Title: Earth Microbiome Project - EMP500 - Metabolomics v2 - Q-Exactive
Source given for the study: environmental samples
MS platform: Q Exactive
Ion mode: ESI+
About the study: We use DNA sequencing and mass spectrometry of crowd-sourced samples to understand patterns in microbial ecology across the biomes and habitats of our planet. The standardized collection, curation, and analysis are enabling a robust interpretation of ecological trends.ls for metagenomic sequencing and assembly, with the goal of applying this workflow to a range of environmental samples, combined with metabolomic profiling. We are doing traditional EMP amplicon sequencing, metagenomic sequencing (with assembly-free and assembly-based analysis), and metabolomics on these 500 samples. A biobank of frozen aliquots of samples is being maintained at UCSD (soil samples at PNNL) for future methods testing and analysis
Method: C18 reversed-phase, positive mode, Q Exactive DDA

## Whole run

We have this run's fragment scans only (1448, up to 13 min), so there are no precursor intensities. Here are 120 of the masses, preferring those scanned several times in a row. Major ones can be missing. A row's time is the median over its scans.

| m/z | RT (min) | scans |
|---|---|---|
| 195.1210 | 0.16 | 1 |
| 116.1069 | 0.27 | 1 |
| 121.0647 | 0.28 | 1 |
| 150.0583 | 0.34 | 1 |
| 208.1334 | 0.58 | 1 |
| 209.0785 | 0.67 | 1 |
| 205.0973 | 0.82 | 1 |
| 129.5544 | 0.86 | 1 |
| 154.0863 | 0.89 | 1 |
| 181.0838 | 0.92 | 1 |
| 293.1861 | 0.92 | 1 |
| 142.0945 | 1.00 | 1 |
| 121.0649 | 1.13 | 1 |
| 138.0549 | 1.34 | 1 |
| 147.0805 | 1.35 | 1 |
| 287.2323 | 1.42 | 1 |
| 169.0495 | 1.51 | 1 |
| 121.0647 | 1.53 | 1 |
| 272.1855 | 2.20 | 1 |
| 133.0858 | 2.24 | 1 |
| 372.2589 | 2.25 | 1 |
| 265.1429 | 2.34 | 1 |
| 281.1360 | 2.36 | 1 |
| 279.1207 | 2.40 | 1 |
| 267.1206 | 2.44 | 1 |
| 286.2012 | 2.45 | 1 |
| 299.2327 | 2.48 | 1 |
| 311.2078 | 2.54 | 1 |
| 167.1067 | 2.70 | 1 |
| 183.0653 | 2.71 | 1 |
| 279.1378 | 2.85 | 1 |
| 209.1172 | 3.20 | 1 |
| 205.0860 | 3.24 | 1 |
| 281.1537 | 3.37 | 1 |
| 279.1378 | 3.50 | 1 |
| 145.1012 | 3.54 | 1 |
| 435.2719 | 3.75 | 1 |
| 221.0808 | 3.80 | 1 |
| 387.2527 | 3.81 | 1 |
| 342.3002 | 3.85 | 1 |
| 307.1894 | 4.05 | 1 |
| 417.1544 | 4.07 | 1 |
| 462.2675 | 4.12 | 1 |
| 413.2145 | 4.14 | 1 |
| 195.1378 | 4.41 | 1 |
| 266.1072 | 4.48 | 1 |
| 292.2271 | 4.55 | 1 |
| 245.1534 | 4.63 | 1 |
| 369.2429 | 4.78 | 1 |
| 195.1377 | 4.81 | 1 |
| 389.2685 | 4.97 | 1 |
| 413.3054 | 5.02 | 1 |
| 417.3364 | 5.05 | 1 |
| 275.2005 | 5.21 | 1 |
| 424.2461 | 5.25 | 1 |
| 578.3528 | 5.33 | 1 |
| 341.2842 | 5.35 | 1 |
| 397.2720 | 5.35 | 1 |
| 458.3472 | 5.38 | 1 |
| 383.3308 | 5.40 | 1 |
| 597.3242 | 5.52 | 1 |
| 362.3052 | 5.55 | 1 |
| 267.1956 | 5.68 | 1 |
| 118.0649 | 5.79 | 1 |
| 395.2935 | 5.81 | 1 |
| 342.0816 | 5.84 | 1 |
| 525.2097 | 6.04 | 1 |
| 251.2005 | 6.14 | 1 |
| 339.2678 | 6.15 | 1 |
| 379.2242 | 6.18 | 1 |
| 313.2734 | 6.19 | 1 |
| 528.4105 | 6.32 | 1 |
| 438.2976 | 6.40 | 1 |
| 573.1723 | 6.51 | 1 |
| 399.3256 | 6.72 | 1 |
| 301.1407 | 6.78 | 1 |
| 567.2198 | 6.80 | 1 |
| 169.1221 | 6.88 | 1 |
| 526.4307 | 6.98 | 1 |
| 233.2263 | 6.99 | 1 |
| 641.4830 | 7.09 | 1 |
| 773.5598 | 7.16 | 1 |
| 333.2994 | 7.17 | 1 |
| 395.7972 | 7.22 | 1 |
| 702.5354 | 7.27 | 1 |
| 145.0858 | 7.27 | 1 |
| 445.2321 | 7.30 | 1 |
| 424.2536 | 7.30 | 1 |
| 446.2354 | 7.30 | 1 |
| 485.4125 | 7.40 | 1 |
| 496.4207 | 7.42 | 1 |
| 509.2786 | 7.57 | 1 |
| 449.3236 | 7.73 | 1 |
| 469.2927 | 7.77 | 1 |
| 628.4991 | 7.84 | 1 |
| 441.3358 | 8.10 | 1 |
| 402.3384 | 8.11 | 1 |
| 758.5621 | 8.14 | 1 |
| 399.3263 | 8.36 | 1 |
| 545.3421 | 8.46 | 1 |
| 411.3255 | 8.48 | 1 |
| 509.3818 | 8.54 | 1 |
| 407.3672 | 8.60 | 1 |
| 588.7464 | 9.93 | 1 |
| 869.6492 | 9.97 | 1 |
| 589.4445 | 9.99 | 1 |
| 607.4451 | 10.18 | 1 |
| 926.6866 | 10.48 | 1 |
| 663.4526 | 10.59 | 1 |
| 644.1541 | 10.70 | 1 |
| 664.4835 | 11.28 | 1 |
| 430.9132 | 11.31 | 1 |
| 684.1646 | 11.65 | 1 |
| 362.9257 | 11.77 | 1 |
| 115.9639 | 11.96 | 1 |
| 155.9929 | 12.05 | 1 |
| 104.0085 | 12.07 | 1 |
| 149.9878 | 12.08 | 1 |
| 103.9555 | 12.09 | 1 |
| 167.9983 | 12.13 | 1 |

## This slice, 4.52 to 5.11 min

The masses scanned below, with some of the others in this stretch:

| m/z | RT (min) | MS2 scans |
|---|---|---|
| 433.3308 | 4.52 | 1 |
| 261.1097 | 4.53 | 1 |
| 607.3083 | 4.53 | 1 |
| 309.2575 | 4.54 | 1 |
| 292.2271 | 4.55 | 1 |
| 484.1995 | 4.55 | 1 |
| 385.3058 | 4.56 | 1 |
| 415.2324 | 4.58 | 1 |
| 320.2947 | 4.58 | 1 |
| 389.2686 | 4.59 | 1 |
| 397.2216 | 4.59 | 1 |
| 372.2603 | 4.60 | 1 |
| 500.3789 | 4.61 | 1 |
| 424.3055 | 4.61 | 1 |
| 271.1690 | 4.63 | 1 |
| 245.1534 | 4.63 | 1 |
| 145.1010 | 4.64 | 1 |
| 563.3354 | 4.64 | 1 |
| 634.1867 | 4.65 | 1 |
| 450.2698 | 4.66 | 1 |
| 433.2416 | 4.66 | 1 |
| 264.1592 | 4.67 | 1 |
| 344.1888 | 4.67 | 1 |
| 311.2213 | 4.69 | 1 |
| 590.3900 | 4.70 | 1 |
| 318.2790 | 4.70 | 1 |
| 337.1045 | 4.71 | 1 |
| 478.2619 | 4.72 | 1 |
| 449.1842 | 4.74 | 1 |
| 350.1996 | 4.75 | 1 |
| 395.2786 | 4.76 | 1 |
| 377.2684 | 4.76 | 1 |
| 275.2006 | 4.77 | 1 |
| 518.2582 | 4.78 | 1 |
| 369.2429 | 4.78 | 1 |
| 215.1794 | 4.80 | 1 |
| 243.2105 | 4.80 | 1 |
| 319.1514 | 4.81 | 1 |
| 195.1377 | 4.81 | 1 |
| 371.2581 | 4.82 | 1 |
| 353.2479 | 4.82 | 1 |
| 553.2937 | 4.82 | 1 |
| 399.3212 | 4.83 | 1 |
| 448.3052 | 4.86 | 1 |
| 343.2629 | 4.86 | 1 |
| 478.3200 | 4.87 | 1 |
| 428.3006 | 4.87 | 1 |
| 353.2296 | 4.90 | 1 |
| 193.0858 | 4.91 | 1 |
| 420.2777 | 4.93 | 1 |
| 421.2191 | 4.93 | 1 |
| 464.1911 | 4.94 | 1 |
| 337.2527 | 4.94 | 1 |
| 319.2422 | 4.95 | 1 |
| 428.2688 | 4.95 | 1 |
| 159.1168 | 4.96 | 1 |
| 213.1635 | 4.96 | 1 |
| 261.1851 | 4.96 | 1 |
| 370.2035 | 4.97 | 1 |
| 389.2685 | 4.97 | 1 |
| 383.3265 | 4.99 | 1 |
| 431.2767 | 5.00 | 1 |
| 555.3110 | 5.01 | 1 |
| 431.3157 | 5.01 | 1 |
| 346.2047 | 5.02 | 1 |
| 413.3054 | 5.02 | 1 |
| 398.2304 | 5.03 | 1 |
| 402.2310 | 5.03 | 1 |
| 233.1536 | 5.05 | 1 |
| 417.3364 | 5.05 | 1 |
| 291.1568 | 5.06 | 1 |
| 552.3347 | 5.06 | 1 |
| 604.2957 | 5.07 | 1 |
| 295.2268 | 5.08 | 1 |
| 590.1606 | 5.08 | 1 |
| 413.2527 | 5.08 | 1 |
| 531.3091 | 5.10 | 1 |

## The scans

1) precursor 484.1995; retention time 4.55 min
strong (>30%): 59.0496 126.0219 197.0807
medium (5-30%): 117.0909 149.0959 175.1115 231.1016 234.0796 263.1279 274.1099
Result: Ranked ion formulas (unconfirmed): C23H34NO8S+, score 0.78. Under C23H34NO8S+: fragments: 274.1099 C12H20NO4S+, 263.1279 C15H19O4+, 234.0796 C9H16NO4S+, 231.1016 C14H15O3+, 197.0807 C10H13O4+, 175.1115 C12H15O+, 149.0959 C10H13O+, 117.0909 C6H13O2+, 59.0496 C3H7O+.

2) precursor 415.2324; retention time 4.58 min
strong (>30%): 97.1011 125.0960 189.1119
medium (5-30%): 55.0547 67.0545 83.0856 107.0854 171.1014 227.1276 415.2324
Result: Composition C21H35O8+; not identified further. (p = 0.94).
Peaks:
  55.0547 = C4H7+
  67.0545 = C5H7+
  83.0856 = C6H11+
  97.1011 = C7H13+
  107.0854 = C8H11+
  125.0960 = C8H13O+
  171.1014 = C9H15O3+
  189.1119 = C9H17O4+
  227.1276 = C12H19O4+ (C9H16O4 lost)
  415.2324 = C21H35O8+ precursor

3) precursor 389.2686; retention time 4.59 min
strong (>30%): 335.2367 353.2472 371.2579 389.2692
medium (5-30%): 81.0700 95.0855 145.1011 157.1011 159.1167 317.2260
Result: Composition C24H37O4+; not identified further. (p = 1.00). Class: Steroids and steroid derivatives.
Peaks:
  81.0700 = C6H9+
  95.0855 = C7H11+
  145.1011 = C11H13+
  157.1011 = C12H13+
  159.1167 = C12H15+
  317.2260 = C24H29+
  335.2367 = C24H31O+ (3 H2O lost)
  353.2472 = C24H33O2+ (2 H2O lost)
  371.2579 = C24H35O3+ (H2O lost)
  389.2692 = C24H37O4+ precursor

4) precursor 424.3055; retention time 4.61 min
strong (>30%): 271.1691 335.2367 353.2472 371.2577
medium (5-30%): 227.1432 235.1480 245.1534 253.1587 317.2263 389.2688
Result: [M+NH4]+ of C24H38O5; best candidate, uncertain: 7-Ketodeoxycholic acid, CC(CCC(=O)O)C1CCC2C3C(=O)CC4CC(O)CCC4(C)C3CC(O)C12C. (p = 0.65). Class: Steroids and steroid derivatives.
Peaks:
  227.1432 = C16H19O+
  335.2367 = C24H31O+
  353.2472 = C24H33O2+
  371.2577 = C24H35O3+ (2 H2O + NH3 lost)
  389.2688 = C24H37O4+ (H2O + NH3 lost)
Ranked candidates for C24H38O5 [M+NH4]+:
  0.65 7-Ketodeoxycholic acid, CC(CCC(=O)O)C1CCC2C3C(=O)CC4CC(O)CCC4(C)C3CC(O)C12C
  0.35 not listed

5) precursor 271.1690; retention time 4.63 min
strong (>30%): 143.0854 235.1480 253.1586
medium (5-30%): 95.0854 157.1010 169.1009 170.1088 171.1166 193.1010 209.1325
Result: Composition C18H23O2+; not identified further. (p = 0.99).
Peaks:
  95.0854 = C7H11+ (C11H12O2 lost)
  143.0854 = C11H11+ (C7H12O2 lost)
  157.1010 = C12H13+ (C6H10O2 lost)
  169.1009 = C13H13+ (C5H10O2 lost)
  170.1088 = C13H14+•
  171.1166 = C13H15+ (C5H8O2 lost)
  193.1010 = C15H13+
  209.1325 = C16H17+ (C2H6O2 lost)
  235.1480 = C18H19+ (2 H2O lost)
  253.1586 = C18H21O+ (H2O lost)

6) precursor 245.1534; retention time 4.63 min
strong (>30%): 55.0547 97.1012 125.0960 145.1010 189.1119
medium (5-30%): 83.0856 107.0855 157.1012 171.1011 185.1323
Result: Composition C16H21O2+; not identified further. (p = 0.99).
Peaks:
  55.0547 = C4H7+ (C12H14O2 lost)
  83.0856 = C6H11+ (C10H10O2 lost)
  97.1012 = C7H13+ (C9H8O2 lost)
  107.0855 = C8H11+ (C8H10O2 lost)
  125.0960 = C8H13O+ (C8H8O lost)
  145.1010 = C11H13+ (C5H8O2 lost)
  157.1012 = C12H13+ (C4H8O2 lost)
  185.1323 = C14H17+ (C2H4O2 lost)

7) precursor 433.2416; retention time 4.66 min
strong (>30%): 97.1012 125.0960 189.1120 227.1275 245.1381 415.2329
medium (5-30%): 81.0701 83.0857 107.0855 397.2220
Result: Ion formula probably C21H37O9+.
Peaks:
  81.0701 = C6H9+
  83.0857 = C6H11+
  97.1012 = C7H13+
  107.0855 = C8H11+
  125.0960 = C8H13O+
  189.1120 = C9H17O4+
  227.1275 = C12H19O4+
  245.1381 = C12H21O5+ (C9H16O4 lost)
  397.2220 = C21H33O7+ (2 H2O lost)
  415.2329 = C21H35O8+ (H2O lost)

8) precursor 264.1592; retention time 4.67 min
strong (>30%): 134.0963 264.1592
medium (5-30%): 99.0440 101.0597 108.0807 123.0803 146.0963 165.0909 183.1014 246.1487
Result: Composition C15H22NO3+; not identified further. (p = 0.99).
Peaks:
  99.0440 = C5H7O2+ (C10H15NO lost)
  101.0597 = C5H9O2+ (C10H13NO lost)
  108.0807 = C7H10N+ (C8H12O3 lost)
  123.0803 = C8H11O+ (C7H11NO2 lost)
  134.0963 = C9H12N+ (C6H10O3 lost)
  146.0963 = C10H12N+ (C5H10O3 lost)
  165.0909 = C10H13O2+ (C5H9NO lost)
  183.1014 = C10H15O3+ (C5H7N lost)
  246.1487 = C15H20NO2+ (H2O lost)
  264.1592 = C15H22NO3+ precursor

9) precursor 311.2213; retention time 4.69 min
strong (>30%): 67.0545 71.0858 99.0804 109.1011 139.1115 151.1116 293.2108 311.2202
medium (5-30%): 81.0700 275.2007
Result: Composition C18H31O4+; not identified further. (p = 1.00).
Peaks:
  67.0545 = C5H7+
  71.0858 = C5H11+
  81.0700 = C6H9+
  99.0804 = C6H11O+
  109.1011 = C8H13+
  139.1115 = C9H15O+ (C9H16O3 lost)
  151.1116 = C10H15O+ (C8H16O3 lost)
  275.2007 = C18H27O2+ (2 H2O lost)
  293.2108 = C18H29O3+ (H2O lost)
  311.2202 = C18H31O4+ precursor

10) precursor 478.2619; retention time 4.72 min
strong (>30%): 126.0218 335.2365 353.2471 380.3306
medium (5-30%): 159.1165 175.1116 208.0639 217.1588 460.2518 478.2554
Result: C26H40NO5S+; most likely C26H39NO5S as [M+H]+. No structure assigned. (p = 0.85). Class: Steroids and steroid derivatives.
Peaks:
  126.0218 = C2H8NO3S+
  159.1165 = C12H15+
  175.1116 = C12H15O+
  208.0639 = C7H14NO4S+
  217.1588 = C15H21O+
  335.2365 = C24H31O+
  353.2471 = C24H33O2+ (C2H7NO3S lost)
  460.2518 = C26H38NO4S+ (H2O lost)
Ranked candidates:
  0.16 CC(CCC(=O)NCCS(=O)(=O)O)C1CCC2C3C=CC4=CC(=O)CCC4(C)C3CCC12C as [M+H]+ (in silico)
  0.05 CC(CCC(=O)NCCS(=O)(=O)O)C1CCC2C3C(O)CC4=CC(=O)CCC4(C)C3CCC12C as [M+H-H2O]+
  0.79 not listed

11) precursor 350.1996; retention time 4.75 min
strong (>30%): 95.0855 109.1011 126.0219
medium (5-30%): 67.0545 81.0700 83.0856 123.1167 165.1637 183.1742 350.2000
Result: C16H32NO5S+; most likely C16H31NO5S as [M+H]+. No structure assigned. (p = 0.72). Class: Fatty Acyls.
Peaks:
  67.0545 = C5H7+
  81.0700 = C6H9+
  83.0856 = C6H11+
  95.0855 = C7H11+
  109.1011 = C8H13+
  123.1167 = C9H15+
  126.0219 = C2H8NO3S+
  165.1637 = C12H21+ (C4H11NO5S lost)
  183.1742 = C12H23O+ (C4H9NO4S lost)
  350.2000 = C16H32NO5S+ precursor

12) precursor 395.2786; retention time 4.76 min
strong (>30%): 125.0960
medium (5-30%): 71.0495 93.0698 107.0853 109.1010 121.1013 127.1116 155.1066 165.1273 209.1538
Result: Composition C23H39O5+; not identified further. (p = 0.98).
Peaks:
  71.0495 = C4H7O+
  93.0698 = C7H9+
  107.0853 = C8H11+
  109.1010 = C8H13+
  121.1013 = C9H13+
  125.0960 = C8H13O+
  127.1116 = C8H15O+
  155.1066 = C9H15O2+
  165.1273 = C11H17O+
  209.1538 = C13H21O2+ (C10H18O3 lost)

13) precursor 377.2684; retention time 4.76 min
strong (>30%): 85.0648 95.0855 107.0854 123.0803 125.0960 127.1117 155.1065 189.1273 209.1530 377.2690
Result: Composition C23H37O4+; not identified further. Another ion of the same compound would help confirm this. (p = 0.97).
Peaks:
  85.0648 = C5H9O+
  95.0855 = C7H11+
  107.0854 = C8H11+
  123.0803 = C8H11O+
  125.0960 = C8H13O+
  127.1117 = C8H15O+
  155.1065 = C9H15O2+
  189.1273 = C13H17O+ (C10H20O3 lost)
  209.1530 = C13H21O2+ (C10H16O2 lost)
  377.2690 = C23H37O4+ precursor

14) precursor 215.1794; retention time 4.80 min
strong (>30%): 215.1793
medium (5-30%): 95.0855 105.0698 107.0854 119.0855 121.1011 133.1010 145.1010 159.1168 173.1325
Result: Composition C16H23+; not identified further. (p = 1.00).
Peaks:
  95.0855 = C7H11+ (C9H12 lost)
  105.0698 = C8H9+ (C8H14 lost)
  107.0854 = C8H11+ (C8H12 lost)
  119.0855 = C9H11+ (C7H12 lost)
  121.1011 = C9H13+ (C7H10 lost)
  133.1010 = C10H13+ (C6H10 lost)
  145.1010 = C11H13+ (C5H10 lost)
  159.1168 = C12H15+ (C4H8 lost)
  173.1325 = C13H17+ (C3H6 lost)
  215.1793 = C16H23+ precursor

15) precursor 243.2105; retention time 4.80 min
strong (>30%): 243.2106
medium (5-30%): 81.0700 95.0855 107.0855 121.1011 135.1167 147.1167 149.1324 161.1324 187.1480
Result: Composition C18H27+; not identified further. (p = 1.00).
Peaks:
  81.0700 = C6H9+ (C12H18 lost)
  95.0855 = C7H11+ (C11H16 lost)
  107.0855 = C8H11+ (C10H16 lost)
  121.1011 = C9H13+ (C9H14 lost)
  135.1167 = C10H15+ (C8H12 lost)
  147.1167 = C11H15+ (C7H12 lost)
  149.1324 = C11H17+ (C7H10 lost)
  161.1324 = C12H17+ (C6H10 lost)
  187.1480 = C14H19+ (C4H8 lost)
  243.2106 = C18H27+ precursor

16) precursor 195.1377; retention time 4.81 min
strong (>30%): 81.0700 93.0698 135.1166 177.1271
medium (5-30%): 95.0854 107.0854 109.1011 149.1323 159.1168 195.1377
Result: Composition C12H19O2+; not identified further. (p = 1.00).
Peaks:
  81.0700 = C6H9+ (C6H10O2 lost)
  93.0698 = C7H9+ (C5H10O2 lost)
  95.0854 = C7H11+ (C5H8O2 lost)
  107.0854 = C8H11+ (C4H8O2 lost)
  109.1011 = C8H13+ (C4H6O2 lost)
  135.1166 = C10H15+ (C2H4O2 lost)
  149.1323 = C11H17+ (CH2O2 lost)
  159.1168 = C12H15+ (2 H2O lost)
  177.1271 = C12H17O+ (H2O lost)
  195.1377 = C12H19O2+ precursor

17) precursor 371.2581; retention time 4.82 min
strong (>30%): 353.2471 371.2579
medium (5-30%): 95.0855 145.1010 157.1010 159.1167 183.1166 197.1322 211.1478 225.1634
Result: Composition C24H35O3+; not identified further. (p = 1.00). Class: Steroids and steroid derivatives.
Peaks:
  95.0855 = C7H11+
  145.1010 = C11H13+
  157.1010 = C12H13+
  159.1167 = C12H15+
  183.1166 = C14H15+ (C10H20O3 lost)
  197.1322 = C15H17+ (C9H18O3 lost)
  211.1478 = C16H19+ (C8H16O3 lost)
  225.1634 = C17H21+ (C7H14O3 lost)
  353.2471 = C24H33O2+ (H2O lost)
  371.2579 = C24H35O3+ precursor

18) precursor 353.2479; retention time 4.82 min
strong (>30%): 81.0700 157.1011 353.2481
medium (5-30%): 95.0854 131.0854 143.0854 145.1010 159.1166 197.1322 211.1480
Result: Composition C24H33O2+; not identified further. (p = 0.99). Class: Steroids and steroid derivatives.
Peaks:
  81.0700 = C6H9+
  95.0854 = C7H11+
  131.0854 = C10H11+
  143.0854 = C11H11+
  145.1010 = C11H13+
  157.1011 = C12H13+ (C12H20O2 lost)
  159.1166 = C12H15+ (C12H18O2 lost)
  197.1322 = C15H17+ (C9H16O2 lost)
  211.1480 = C16H19+ (C8H14O2 lost)
  353.2481 = C24H33O2+ precursor

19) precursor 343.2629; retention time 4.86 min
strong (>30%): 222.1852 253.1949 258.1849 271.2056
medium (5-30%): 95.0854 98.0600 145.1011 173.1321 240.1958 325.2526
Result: Composition C23H35O2+; not identified further. (p = 0.93).
Peaks:
  95.0854 = C7H11+
  145.1011 = C11H13+ (C12H22O2 lost)
  173.1321 = C13H17+ (C10H18O2 lost)
  253.1949 = C19H25+ (C4H10O2 lost)
  271.2056 = C19H27O+ (C4H8O lost)
  325.2526 = C23H33O+ (H2O lost)

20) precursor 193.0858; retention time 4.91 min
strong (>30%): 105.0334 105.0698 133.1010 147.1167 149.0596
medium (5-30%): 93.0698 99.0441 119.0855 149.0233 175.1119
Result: Composition C11H13O3+; not identified further. (p = 0.99).
Peaks:
  93.0698 = C7H9+ (C4H4O3 lost)
  99.0441 = C5H7O2+ (C6H6O lost)
  105.0334 = C7H5O+ (C4H8O2 lost)
  105.0698 = C8H9+ (C3H4O3 lost)
  119.0855 = C9H11+ (C2H2O3 lost)
  149.0233 = C8H5O3+ (C3H8 lost)
  149.0596 = C9H9O2+ (C2H4O lost)

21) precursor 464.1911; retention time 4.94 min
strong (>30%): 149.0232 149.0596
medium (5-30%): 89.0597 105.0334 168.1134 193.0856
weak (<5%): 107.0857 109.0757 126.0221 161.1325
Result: C23H30NO9+; most likely C23H26O9 as [M+NH4]+. No structure assigned. (p = 0.95). Class: Benzene and substituted derivatives.
Peaks:
  89.0597 = C4H9O2+
  105.0334 = C7H5O+
  149.0232 = C8H5O3+
  149.0596 = C9H9O2+
  193.0856 = C11H13O3+
Ranked candidates for C23H26O9 [M+NH4]+:
  0.23 O=C(OCCOCCOC(=O)c1ccccc1C(=O)OCCOCCO)c1ccccc1 (in silico)
  0.77 not listed

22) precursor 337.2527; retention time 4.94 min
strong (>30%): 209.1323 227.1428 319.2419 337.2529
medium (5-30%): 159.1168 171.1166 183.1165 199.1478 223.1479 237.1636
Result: Ion formula probably C24H33O+. (p = 0.84).
Peaks:
  159.1168 = C12H15+ (C12H18O lost)
  171.1166 = C13H15+ (C11H18O lost)
  183.1165 = C14H15+ (C10H18O lost)
  199.1478 = C15H19+ (C9H14O lost)
  209.1323 = C16H17+ (C8H16O lost)
  223.1479 = C17H19+ (C7H14O lost)
  227.1428 = C16H19O+ (C8H14 lost)
  237.1636 = C18H21+ (C6H12O lost)
  319.2419 = C24H31+ (H2O lost)
  337.2529 = C24H33O+ precursor

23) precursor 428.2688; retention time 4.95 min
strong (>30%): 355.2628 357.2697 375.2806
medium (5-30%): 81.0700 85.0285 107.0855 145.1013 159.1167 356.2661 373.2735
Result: Low-mass fragments fit 159.1167 C12H15+, 145.1013 C11H13+, 107.0855 C8H11+, 85.0285 C4H5O2+, 81.0700 C6H9+.

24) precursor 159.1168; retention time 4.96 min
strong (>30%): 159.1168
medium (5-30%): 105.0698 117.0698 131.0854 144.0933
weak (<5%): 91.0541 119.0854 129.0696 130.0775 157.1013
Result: Composition C12H15+; not identified further. (p = 1.00).
Peaks:
  91.0541 = C7H7+ (C5H8 lost)
  105.0698 = C8H9+ (C4H6 lost)
  117.0698 = C9H9+ (C3H6 lost)
  119.0854 = C9H11+ (C3H4 lost)
  129.0696 = C10H9+ (C2H6 lost)
  131.0854 = C10H11+ (C2H4 lost)
  144.0933 = C11H12+•
  159.1168 = C12H15+ precursor

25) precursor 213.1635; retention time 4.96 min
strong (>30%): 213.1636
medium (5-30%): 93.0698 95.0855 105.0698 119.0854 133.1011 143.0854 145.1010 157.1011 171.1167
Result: Composition C16H21+; not identified further. (p = 1.00).
Peaks:
  93.0698 = C7H9+ (C9H12 lost)
  95.0855 = C7H11+ (C9H10 lost)
  105.0698 = C8H9+ (C8H12 lost)
  119.0854 = C9H11+ (C7H10 lost)
  133.1011 = C10H13+ (C6H8 lost)
  143.0854 = C11H11+ (C5H10 lost)
  145.1010 = C11H13+ (C5H8 lost)
  157.1011 = C12H13+ (C4H8 lost)
  171.1167 = C13H15+ (C3H6 lost)
  213.1636 = C16H21+ precursor

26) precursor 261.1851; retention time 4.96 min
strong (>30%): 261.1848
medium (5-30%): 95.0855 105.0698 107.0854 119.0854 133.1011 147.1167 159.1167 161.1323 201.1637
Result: Composition C17H25O2+; not identified further. (p = 1.00).
Peaks:
  95.0855 = C7H11+ (C10H14O2 lost)
  105.0698 = C8H9+ (C9H16O2 lost)
  107.0854 = C8H11+ (C9H14O2 lost)
  119.0854 = C9H11+ (C8H14O2 lost)
  133.1011 = C10H13+ (C7H12O2 lost)
  147.1167 = C11H15+ (C6H10O2 lost)
  159.1167 = C12H15+ (C5H10O2 lost)
  161.1323 = C12H17+ (C5H8O2 lost)
  201.1637 = C15H21+ (C2H4O2 lost)
  261.1848 = C17H25O2+ precursor

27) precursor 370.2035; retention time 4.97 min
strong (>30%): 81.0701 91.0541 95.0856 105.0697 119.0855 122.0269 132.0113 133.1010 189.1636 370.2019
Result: Ranked ion formulas (unconfirmed): C19H32NO4S+, score 0.65. The first would be C19H31NO4S as [M+H]+. Under C19H32NO4S+: fragment formulas: 189.1636 C14H21+, 133.1010 C10H13+, 132.0113 C4H6NO2S+, 122.0269 C3H8NO2S+, 119.0855 C9H11+, 105.0697 C8H9+, 95.0856 C7H11+, 91.0541 C7H7+, 81.0701 C6H9+.

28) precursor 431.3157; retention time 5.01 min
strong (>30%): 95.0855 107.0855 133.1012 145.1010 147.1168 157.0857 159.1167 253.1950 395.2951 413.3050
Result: The ion is best explained as C27H43O4+.
Peaks:
  95.0855 = C7H11+
  107.0855 = C8H11+
  133.1012 = C10H13+
  145.1010 = C11H13+
  147.1168 = C11H15+
  157.0857 = C8H13O3+
  159.1167 = C12H15+
  253.1950 = C19H25+ (C8H18O4 lost)
  395.2951 = C27H39O2+ (2 H2O lost)
  413.3050 = C27H41O3+ (H2O lost)

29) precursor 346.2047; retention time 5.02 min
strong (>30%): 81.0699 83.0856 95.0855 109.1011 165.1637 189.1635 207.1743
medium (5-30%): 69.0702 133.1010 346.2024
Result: Composition C17H32NO4S+; not identified further. (p = 0.97).
Peaks:
  69.0702 = C5H9+
  81.0699 = C6H9+
  83.0856 = C6H11+
  95.0855 = C7H11+
  109.1011 = C8H13+
  133.1010 = C10H13+
  165.1637 = C12H21+ (C5H11NO4S lost)
  189.1635 = C14H21+
  207.1743 = C14H23O+ (C3H9NO3S lost)
  346.2024 = C17H32NO4S+ precursor

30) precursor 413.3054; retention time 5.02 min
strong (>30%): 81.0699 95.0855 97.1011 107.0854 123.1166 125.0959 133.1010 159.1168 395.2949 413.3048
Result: Composition C27H41O3+; not identified further. (p = 0.98).
Peaks:
  81.0699 = C6H9+
  95.0855 = C7H11+
  97.1011 = C7H13+
  107.0854 = C8H11+
  123.1166 = C9H15+
  125.0959 = C8H13O+
  133.1010 = C10H13+
  159.1168 = C12H15+
  395.2949 = C27H39O2+ (H2O lost)
  413.3048 = C27H41O3+ precursor

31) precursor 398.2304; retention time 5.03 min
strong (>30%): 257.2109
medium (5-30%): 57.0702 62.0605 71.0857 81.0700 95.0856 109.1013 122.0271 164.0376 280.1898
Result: Lipid: LPE 12:0 (C17H36NO7P, [M+H]+). Branching and the place of the chain on the backbone are not determined.
Peaks:
  57.0702 = C4H9+
  62.0605 = C2H8NO+
  71.0857 = C5H11+
  81.0700 = C6H9+
  95.0856 = C7H11+
  109.1013 = C8H13+
  257.2109 = C15H29O3+ (C2H8NO4P lost)
  280.1898 = C16H26NO3+

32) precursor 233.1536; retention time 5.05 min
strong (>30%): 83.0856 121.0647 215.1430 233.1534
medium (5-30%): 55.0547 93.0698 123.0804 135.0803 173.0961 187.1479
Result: Composition C15H21O2+; not identified further. (p = 1.00).
Peaks:
  55.0547 = C4H7+ (C11H14O2 lost)
  83.0856 = C6H11+ (C9H10O2 lost)
  93.0698 = C7H9+ (C8H12O2 lost)
  121.0647 = C8H9O+ (C7H12O lost)
  123.0804 = C8H11O+ (C7H10O lost)
  135.0803 = C9H11O+ (C6H10O lost)
  173.0961 = C12H13O+ (C3H8O lost)
  187.1479 = C14H19+ (CH2O2 lost)
  215.1430 = C15H19O+ (H2O lost)
  233.1534 = C15H21O2+ precursor

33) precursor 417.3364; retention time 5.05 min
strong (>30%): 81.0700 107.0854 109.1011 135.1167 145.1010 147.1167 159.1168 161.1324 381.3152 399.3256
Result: Composition C27H45O3+; not identified further. (p = 1.00). Class: Steroids and steroid derivatives.
Peaks:
  81.0700 = C6H9+
  107.0854 = C8H11+
  109.1011 = C8H13+
  135.1167 = C10H15+
  145.1010 = C11H13+
  147.1167 = C11H15+
  159.1168 = C12H15+
  161.1324 = C12H17+
  381.3152 = C27H41O+ (2 H2O lost)
  399.3256 = C27H43O2+ (H2O lost)

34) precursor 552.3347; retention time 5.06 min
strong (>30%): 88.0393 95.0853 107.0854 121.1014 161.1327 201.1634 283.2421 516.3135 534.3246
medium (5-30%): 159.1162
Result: Ion formula probably C30H50NO6S+. (p = 0.80).
Peaks:
  88.0393 = C3H6NO2+
  95.0853 = C7H11+
  107.0854 = C8H11+
  121.1014 = C9H13+
  159.1162 = C12H15+
  161.1327 = C12H17+
  201.1634 = C15H21+
  283.2421 = C21H31+
  516.3135 = C30H46NO4S+ (2 H2O lost)
  534.3246 = C30H48NO5S+ (H2O lost)

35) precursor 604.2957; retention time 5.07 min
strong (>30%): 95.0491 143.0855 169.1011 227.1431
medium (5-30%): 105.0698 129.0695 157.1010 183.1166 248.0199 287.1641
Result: C28H46NO13+; most likely C28H42O13 as [M+NH4]+. No structure assigned. (p = 0.99).
Peaks:
  95.0491 = C6H7O+
  105.0698 = C8H9+
  129.0695 = C10H9+
  143.0855 = C11H11+
  157.1010 = C12H13+
  169.1011 = C13H13+
  183.1166 = C14H15+
  227.1431 = C16H19O+
  287.1641 = C18H23O3+

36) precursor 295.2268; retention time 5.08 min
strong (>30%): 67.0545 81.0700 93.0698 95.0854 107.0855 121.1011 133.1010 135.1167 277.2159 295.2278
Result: Composition C18H31O3+; not identified further. (p = 1.00).
Peaks:
  67.0545 = C5H7+
  81.0700 = C6H9+
  93.0698 = C7H9+
  95.0854 = C7H11+
  107.0855 = C8H11+ (C10H20O3 lost)
  121.1011 = C9H13+ (C9H18O3 lost)
  133.1010 = C10H13+ (C8H18O3 lost)
  135.1167 = C10H15+ (C8H16O3 lost)
  277.2159 = C18H29O2+ (H2O lost)
  295.2278 = C18H31O3+ precursor

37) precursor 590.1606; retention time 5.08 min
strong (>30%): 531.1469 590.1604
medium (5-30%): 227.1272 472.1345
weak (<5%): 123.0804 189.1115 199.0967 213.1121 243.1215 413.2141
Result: Ranked ion formulas (unconfirmed): C22H34NNaO14P+, score 0.17. Low-mass fragments fit 123.0804 C8H11O+.

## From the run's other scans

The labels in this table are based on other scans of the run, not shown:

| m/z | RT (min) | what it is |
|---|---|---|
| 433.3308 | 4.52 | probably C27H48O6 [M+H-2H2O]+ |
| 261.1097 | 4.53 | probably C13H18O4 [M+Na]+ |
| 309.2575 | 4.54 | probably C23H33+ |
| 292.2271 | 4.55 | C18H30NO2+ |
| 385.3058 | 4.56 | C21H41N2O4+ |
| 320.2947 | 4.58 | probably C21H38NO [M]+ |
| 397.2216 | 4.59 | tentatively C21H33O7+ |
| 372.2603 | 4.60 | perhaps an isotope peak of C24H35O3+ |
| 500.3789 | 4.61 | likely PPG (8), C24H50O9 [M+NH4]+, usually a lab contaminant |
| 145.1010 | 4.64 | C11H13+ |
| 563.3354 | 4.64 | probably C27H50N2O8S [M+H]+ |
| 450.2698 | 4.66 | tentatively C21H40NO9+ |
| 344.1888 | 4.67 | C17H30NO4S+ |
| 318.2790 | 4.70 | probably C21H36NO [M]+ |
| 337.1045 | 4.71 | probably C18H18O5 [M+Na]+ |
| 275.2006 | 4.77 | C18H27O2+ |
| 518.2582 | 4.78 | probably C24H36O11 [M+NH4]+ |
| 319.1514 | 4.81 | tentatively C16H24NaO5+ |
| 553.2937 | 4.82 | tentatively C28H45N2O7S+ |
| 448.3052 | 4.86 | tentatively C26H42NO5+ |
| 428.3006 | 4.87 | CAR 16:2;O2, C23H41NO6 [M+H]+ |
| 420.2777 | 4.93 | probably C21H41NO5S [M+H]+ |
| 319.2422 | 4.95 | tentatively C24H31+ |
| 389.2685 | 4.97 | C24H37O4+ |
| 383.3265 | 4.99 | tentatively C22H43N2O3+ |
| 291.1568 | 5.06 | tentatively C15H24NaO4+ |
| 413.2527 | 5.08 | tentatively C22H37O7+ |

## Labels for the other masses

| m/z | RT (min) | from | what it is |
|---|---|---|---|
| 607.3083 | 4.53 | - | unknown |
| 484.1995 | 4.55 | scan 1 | unknown |
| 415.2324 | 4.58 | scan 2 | C21H35O8+ |
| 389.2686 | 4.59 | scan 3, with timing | probably [M+H-H2O]+ of the molecule that gives 424.3055 (tentatively 7-Ketodeoxycholic acid) |
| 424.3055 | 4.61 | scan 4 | tentatively 7-Ketodeoxycholic acid, C24H38O5 [M+NH4]+ |
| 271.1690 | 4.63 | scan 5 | C18H23O2+ |
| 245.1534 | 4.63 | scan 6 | C16H21O2+ |
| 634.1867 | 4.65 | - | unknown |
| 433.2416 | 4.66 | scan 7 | tentatively C21H37O9+ |
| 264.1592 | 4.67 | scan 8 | C15H22NO3+ |
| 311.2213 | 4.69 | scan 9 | C18H31O4+ |
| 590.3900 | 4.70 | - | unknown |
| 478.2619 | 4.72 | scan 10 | probably C26H39NO5S [M+H]+ |
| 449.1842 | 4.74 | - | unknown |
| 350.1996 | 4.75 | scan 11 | probably C16H31NO5S [M+H]+ |
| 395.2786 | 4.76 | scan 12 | C23H39O5+ |
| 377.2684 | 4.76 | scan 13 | probably C23H37O4+ |
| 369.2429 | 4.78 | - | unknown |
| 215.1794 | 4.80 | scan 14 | C16H23+ |
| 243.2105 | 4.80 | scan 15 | C18H27+ |
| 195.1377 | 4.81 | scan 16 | C12H19O2+ |
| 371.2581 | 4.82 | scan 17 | C24H35O3+ |
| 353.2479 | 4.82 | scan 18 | C24H33O2+ |
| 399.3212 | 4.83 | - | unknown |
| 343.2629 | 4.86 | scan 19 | C23H35O2+ |
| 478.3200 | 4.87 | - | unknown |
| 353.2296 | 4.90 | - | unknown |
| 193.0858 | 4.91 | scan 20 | C11H13O3+ |
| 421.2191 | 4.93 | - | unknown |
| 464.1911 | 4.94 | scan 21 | probably C23H26O9 [M+NH4]+ |
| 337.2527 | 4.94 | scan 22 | tentatively C24H33O+ |
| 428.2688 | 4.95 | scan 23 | unknown |
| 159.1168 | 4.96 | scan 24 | C12H15+ |
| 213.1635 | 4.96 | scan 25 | C16H21+ |
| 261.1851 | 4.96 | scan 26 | C17H25O2+ |
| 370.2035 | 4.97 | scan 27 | unknown |
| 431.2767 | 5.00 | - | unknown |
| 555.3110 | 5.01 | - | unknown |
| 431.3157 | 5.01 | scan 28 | C27H43O4+ |
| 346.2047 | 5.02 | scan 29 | C17H32NO4S+ |
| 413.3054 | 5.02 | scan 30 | C27H41O3+ |
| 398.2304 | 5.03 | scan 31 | LPE 12:0, C17H36NO7P [M+H]+ |
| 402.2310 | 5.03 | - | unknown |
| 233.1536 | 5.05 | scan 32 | C15H21O2+ |
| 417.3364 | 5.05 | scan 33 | C27H45O3+ |
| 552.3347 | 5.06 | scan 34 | tentatively C30H50NO6S+ |
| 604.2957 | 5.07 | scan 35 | probably C28H42O13 [M+NH4]+ |
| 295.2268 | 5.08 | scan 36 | C18H31O3+ |
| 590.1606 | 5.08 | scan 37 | unknown |
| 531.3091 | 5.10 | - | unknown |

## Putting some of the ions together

- At 4.61 min, 2 masses probably come from one molecule, tentatively 7-Ketodeoxycholic acid (C24H38O5): 424.3055 [M+NH4]+ and 389.2686 [M+H-H2O]+.